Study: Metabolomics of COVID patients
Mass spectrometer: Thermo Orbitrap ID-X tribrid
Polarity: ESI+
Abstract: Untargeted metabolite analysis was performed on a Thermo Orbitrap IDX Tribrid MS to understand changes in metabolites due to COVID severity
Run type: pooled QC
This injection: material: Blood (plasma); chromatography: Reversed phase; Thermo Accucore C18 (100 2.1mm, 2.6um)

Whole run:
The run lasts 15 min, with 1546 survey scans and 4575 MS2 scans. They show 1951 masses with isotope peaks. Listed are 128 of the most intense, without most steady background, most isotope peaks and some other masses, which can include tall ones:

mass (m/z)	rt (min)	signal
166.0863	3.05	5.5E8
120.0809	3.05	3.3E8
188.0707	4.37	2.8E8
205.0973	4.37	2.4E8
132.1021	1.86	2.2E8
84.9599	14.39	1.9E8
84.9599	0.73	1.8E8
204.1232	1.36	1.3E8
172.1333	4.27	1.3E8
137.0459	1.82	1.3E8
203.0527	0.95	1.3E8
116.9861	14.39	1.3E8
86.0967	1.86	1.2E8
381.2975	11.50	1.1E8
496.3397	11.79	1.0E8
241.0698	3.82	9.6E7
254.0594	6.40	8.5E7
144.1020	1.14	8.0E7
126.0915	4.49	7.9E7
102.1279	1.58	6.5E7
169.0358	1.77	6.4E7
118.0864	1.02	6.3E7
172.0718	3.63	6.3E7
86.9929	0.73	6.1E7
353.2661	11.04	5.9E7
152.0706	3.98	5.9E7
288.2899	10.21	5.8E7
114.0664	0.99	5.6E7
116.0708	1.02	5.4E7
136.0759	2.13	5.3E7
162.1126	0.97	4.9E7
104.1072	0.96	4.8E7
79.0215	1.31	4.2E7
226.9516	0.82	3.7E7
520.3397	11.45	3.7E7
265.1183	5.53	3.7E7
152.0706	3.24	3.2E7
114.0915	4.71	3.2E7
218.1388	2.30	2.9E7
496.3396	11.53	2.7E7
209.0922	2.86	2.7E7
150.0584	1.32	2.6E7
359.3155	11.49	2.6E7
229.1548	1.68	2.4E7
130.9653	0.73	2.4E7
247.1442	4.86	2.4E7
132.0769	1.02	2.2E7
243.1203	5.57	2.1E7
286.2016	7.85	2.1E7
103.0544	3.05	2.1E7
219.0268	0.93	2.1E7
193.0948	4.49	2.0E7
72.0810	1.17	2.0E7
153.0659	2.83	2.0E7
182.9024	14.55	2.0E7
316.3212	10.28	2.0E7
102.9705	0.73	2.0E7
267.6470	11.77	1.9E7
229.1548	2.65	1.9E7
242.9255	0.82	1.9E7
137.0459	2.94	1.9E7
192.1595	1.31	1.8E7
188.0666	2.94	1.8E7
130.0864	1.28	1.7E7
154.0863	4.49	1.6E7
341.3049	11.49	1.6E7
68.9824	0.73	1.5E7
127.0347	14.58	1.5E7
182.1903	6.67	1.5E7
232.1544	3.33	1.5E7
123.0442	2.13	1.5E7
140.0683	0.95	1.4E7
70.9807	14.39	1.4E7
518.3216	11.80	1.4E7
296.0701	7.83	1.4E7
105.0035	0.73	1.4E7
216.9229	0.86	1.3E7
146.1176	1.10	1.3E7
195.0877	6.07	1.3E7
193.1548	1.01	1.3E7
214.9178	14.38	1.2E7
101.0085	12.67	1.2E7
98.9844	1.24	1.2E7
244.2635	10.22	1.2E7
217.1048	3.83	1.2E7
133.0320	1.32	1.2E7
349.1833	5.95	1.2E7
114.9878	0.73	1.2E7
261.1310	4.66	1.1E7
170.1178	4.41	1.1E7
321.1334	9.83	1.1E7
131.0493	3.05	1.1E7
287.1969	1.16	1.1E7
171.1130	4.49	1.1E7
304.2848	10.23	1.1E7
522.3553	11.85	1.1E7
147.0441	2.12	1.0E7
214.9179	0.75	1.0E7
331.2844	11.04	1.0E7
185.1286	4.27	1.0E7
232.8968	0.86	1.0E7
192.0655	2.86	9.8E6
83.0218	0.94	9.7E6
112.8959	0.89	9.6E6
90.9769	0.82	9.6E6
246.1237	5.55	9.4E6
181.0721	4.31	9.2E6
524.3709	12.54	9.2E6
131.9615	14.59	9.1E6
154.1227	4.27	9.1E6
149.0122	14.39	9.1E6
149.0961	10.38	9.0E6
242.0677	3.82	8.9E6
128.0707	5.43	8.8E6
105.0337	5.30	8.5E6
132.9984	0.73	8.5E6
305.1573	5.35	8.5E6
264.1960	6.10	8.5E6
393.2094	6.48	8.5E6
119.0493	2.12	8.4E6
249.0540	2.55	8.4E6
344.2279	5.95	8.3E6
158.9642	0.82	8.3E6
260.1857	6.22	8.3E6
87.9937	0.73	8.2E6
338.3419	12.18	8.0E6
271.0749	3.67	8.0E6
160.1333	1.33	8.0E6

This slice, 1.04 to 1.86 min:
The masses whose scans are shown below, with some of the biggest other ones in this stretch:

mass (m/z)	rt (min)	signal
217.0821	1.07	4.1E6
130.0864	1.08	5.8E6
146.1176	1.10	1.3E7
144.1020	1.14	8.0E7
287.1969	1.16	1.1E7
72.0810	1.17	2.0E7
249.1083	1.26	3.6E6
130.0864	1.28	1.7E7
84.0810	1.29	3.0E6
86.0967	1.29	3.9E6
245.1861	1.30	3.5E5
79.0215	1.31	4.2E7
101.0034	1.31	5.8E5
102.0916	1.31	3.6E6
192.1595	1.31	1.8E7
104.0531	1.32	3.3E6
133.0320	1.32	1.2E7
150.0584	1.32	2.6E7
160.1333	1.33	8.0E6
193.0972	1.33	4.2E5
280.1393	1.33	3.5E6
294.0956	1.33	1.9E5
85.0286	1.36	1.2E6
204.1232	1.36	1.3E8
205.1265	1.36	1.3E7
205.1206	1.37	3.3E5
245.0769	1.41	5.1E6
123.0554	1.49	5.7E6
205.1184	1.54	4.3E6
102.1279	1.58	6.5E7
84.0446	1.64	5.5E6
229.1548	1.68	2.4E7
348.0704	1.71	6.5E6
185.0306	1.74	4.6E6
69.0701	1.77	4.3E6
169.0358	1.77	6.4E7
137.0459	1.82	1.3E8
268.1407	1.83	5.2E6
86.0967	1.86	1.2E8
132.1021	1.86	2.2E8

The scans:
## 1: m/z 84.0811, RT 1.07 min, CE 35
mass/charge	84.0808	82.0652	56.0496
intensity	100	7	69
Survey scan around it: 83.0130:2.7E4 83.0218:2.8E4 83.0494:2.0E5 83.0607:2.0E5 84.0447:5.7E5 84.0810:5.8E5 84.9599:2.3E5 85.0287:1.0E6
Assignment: The ion is C5H10N+. (p = 1.00).
Assigned peaks:
  56.0496 C3H6N+ (loss of C2H4)
  84.0808 precursor

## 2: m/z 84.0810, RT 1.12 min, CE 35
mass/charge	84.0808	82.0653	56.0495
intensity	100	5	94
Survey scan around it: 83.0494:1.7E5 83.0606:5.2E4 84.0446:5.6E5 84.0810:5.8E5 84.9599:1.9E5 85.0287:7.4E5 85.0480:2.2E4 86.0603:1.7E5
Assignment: The ion is C5H10N+. (p = 1.00).
Assigned peaks:
  56.0495 C3H6N+ (loss of C2H4)
  84.0808 precursor
Possible structures (probability):
  Prolinol, OCC1CCCN1 as [M+H-H2O]+: 11%
  piperidin-3-ol, OC1CCCNC1 as [M+H-H2O]+: 10%
  Tetrahydropyridine, C1=CNCCC1 as [M+H]+: 5%
  not listed: 74%

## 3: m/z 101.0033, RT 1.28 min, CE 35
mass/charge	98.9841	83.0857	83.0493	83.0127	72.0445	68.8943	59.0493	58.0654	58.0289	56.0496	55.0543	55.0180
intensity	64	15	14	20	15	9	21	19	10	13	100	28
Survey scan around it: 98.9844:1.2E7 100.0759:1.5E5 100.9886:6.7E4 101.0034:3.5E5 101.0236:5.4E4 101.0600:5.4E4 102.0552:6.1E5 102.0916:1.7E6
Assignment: Ion formula probably C2H6NaOS+. Another ion of the same compound would help confirm this.

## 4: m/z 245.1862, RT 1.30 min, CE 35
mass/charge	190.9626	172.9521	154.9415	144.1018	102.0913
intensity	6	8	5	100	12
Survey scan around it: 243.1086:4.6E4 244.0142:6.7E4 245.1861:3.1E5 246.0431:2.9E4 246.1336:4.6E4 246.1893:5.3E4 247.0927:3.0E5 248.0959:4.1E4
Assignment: Ion formula probably C12H25N2O3+. (p = 0.71). Likely class: Carboxylic acids and derivatives.
Assigned peaks:
  102.0913 C5H12NO+
  144.1018 C7H14NO2+

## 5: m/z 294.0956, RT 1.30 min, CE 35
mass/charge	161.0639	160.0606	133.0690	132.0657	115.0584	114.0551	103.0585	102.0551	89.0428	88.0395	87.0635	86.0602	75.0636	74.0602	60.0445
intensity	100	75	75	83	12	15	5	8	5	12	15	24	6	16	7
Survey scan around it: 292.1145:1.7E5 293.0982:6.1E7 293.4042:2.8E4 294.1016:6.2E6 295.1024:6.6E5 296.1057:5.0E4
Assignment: Low-mass fragments fit 160.0606 C6H10NO4+, 132.0657 C5H10NO3+, 114.0551 C5H8NO2+, 102.0551 C4H8NO2+, 88.0395 C3H6NO2+, 86.0602 C4H8NO+, 74.0602 C3H8NO+, 60.0445 C2H6NO+. No formula scored well. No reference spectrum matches. The spectrum may be mixed.

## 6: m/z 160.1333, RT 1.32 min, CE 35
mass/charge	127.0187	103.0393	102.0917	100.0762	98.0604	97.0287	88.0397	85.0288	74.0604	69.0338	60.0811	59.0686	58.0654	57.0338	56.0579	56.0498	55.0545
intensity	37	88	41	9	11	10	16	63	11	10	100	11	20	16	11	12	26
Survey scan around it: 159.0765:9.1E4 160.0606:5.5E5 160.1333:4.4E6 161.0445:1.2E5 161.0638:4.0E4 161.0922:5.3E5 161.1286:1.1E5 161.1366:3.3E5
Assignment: The ion is C8H18NO2+. (p = 1.00).
Assigned peaks:
  55.0545 C4H7+
  56.0498 C3H6N+
  57.0338 C3H5O+
  58.0654 C3H8N+
  60.0811 C3H10N+
  69.0338 C4H5O+
  74.0604 C3H8NO+ (loss of C5H10O)
  85.0288 C4H5O2+
  88.0397 C3H6NO2+ (loss of C5H12)
  98.0604 C5H8NO+
  100.0762 C5H10NO+ (loss of C3H8O)
  102.0917 C5H12NO+ (loss of C3H6O)
Possible structures for C8H18NO2 [M]+ (probability):
  (2-hydroxy-4-oxopentyl)-trimethylazanium, CC(=O)CC(O)C[N+](C)(C)C: 50%
  not listed: 50%

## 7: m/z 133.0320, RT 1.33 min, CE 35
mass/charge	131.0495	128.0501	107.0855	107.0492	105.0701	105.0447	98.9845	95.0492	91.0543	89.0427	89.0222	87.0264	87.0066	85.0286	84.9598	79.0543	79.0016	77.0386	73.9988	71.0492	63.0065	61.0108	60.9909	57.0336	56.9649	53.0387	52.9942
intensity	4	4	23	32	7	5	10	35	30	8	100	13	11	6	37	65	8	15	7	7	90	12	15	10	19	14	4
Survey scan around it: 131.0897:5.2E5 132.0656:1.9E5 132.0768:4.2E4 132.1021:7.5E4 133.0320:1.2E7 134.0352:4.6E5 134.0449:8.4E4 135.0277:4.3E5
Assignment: The ion is C5H9O2S+. Another ion of the same compound would help confirm this. Much of the strong signal is not assigned to this ion.

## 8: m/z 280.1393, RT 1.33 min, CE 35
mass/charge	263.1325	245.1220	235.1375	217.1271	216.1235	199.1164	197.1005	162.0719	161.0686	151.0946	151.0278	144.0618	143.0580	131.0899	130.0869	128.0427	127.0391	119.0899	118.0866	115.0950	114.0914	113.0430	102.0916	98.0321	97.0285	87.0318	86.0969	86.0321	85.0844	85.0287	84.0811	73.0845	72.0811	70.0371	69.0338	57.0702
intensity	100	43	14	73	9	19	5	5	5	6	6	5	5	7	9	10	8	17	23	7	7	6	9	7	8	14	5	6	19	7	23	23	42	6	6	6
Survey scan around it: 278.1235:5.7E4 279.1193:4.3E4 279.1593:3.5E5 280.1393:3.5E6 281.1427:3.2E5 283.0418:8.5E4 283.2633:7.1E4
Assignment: The ion is C11H22NO7+. Another ion of the same compound would help confirm this.

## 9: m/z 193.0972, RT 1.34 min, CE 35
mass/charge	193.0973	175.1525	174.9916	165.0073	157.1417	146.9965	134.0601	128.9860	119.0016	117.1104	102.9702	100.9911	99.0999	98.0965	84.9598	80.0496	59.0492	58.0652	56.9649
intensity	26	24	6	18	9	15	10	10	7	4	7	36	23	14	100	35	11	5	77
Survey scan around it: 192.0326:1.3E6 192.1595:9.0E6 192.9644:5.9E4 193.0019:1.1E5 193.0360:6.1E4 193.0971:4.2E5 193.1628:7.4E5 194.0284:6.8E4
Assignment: Ion formula probably C10H13N2O2+. The call may need more than this one scan. Much of the strong signal is not assigned to this ion. The spectrum may be mixed.

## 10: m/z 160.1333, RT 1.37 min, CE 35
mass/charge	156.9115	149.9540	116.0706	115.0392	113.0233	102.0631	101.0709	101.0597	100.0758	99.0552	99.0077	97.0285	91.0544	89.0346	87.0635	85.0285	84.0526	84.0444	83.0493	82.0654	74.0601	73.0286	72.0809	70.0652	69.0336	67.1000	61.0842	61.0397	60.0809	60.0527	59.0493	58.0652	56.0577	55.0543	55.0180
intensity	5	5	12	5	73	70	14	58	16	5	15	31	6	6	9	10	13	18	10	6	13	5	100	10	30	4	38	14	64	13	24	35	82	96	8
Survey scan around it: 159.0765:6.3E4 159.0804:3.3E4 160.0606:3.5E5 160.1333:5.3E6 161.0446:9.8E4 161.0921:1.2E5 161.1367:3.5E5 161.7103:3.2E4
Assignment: The ion is C8H18NO2+. (p = 1.00).
Assigned peaks:
  55.0180 C3H3O+
  55.0543 C4H7+
  58.0652 C3H8N+
  59.0493 C3H7O+
  60.0809 C3H10N+
  69.0336 C4H5O+
  70.0652 C4H8N+ (loss of C4H10O2)
  72.0809 C4H10N+ (loss of C4H8O2)
  73.0286 C3H5O2+ (loss of C5H13N)
  74.0601 C3H8NO+ (loss of C5H10O)
  82.0654 C5H8N+
  83.0493 C5H7O+
  84.0444 C4H6NO+
  85.0285 C4H5O2+
  100.0758 C5H10NO+ (loss of C3H8O)
  101.0597 C5H9O2+ (loss of C3H9N)
  116.0706 C5H10NO2+ (loss of C3H8)

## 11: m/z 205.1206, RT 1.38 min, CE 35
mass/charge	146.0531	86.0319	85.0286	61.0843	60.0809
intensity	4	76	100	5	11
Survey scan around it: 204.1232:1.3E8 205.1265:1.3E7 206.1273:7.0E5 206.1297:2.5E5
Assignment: Low-mass fragments fit 85.0286 C4H5O2+, 60.0809 C3H10N+. Possible markers: 85.0286 (the acylcarnitine marker). No formula scored well. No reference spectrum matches. The spectrum may be mixed.

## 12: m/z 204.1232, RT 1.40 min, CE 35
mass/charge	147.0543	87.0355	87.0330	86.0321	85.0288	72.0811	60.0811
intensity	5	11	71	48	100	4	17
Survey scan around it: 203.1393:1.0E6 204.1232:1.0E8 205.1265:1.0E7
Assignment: The ion is C9H18NO4+. Much of the strong signal is not assigned to this ion.

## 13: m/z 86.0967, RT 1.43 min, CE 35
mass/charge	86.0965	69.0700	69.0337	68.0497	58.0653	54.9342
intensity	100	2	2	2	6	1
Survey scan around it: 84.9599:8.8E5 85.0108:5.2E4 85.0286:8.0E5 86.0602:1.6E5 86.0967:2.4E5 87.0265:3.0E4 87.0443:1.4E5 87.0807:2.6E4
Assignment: C5H12N+; most likely C5H11N as [M+H]+. No structure assigned. (p = 0.86).
Assigned peaks:
  58.0653 C3H8N+ (loss of C2H4)
  69.0700 C5H9+ (loss of NH3)
  86.0965 precursor
Possible structures for C5H11N [M+H]+ (probability):
  Piperidine, C1CCNCC1: 20%
  3-methylbutan-1-imine, CC(C)CC=N: 10%
  2-methylbutan-1-imine, CCC(C)C=N: 4%
  not listed: 66%

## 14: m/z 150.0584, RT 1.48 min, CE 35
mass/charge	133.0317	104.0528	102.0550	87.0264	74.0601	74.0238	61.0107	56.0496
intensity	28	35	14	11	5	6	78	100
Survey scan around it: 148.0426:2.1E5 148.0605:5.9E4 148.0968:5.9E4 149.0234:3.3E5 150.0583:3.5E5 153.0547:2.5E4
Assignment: C5H11NO2S, seen as [M+H]+. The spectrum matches Methionine, C(CC(N)C(=O)O)SC (MSI level 2). No standard was run, so an isomer is possible.
Assigned peaks:
  56.0496 C3H6N+ (loss of C2H6O2S)
  61.0107 C2H5S+ (loss of C3H7NO2)
  74.0238 C2H4NO2+ (loss of C3H8S)
  74.0601 C3H8NO+ (loss of C2H4OS)
  87.0264 C4H7S+ (loss of CH5NO2)
  102.0550 C4H8NO2+ (loss of CH4S)
  104.0528 C4H10NS+ (loss of CH2O2)
  133.0317 C5H9O2S+ (loss of NH3)

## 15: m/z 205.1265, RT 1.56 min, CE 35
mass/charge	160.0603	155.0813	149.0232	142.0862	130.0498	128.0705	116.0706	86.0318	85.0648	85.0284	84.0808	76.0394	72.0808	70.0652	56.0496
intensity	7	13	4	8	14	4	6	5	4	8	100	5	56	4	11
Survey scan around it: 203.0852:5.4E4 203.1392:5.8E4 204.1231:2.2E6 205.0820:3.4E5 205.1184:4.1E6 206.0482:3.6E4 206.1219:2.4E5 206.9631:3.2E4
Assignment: Ion formula probably C9H18NO4+. The selected precursor is its M+1 isotope peak. (p = 0.90) The spectrum may be mixed.

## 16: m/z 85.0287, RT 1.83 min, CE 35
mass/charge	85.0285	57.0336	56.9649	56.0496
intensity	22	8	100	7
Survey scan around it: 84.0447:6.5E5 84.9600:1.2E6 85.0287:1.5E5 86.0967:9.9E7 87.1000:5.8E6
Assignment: This mass peaks at the same time as that of scan 6, whose fragments include this mass, so it may be a piece broken off in the ion source. Without that clue: The ion is C4H5O2+. Possibly formed in the source. Much of the strong signal is not assigned to this ion. The spectrum may be mixed.

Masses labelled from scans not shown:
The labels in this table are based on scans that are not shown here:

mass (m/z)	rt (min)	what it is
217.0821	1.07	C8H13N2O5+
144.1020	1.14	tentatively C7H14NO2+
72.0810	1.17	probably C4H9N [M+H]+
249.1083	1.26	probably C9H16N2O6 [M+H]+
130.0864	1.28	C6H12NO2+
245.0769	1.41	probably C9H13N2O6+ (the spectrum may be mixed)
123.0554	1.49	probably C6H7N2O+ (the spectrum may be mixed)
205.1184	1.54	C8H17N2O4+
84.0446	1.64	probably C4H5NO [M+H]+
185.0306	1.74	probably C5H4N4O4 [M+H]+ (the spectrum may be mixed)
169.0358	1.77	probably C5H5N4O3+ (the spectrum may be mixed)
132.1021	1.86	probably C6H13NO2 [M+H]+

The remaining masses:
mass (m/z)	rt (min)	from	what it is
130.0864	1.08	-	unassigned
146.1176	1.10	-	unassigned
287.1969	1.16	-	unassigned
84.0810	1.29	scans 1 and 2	C5H10N+
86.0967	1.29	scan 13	probably C5H11N [M+H]+
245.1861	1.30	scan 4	tentatively C12H25N2O3+
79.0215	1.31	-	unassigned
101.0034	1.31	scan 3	tentatively C2H6NaOS+
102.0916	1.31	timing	probably an in-source fragment of the molecule that gives 160.1333 (C8H18NO2+)
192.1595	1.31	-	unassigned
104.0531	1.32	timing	probably an in-source fragment of the molecule that gives 150.0584 (putatively Methionine)
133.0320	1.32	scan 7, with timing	probably [M+H-NH3]+ of the molecule that gives 150.0584 (putatively Methionine)
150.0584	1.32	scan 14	putatively Methionine, C5H11NO2S [M+H]+
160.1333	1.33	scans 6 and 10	C8H18NO2+
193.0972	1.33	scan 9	tentatively C10H13N2O2+ (the spectrum may be mixed)
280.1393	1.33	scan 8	probably C11H22NO7+
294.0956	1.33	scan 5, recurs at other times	unassigned (perhaps background, or a peak's tail)
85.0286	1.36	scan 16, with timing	C4H5O2+, probably an in-source fragment of the molecule that gives 204.1232 (C9H18NO4+)
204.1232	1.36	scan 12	probably C9H18NO4+ (the spectrum may be mixed)
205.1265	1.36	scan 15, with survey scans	probably an isotope peak of 204.1232
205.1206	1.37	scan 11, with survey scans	probably an isotope peak of 204.1232
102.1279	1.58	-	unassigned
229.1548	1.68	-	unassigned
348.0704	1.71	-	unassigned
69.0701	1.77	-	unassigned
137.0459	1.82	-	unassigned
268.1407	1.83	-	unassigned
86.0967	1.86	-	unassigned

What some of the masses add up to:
- At 1.32 min, 3 masses probably come from one molecule, putatively Methionine (C5H11NO2S): 150.0584 [M+H]+, 133.0320 [M+H-NH3]+ and 104.0531 fragment.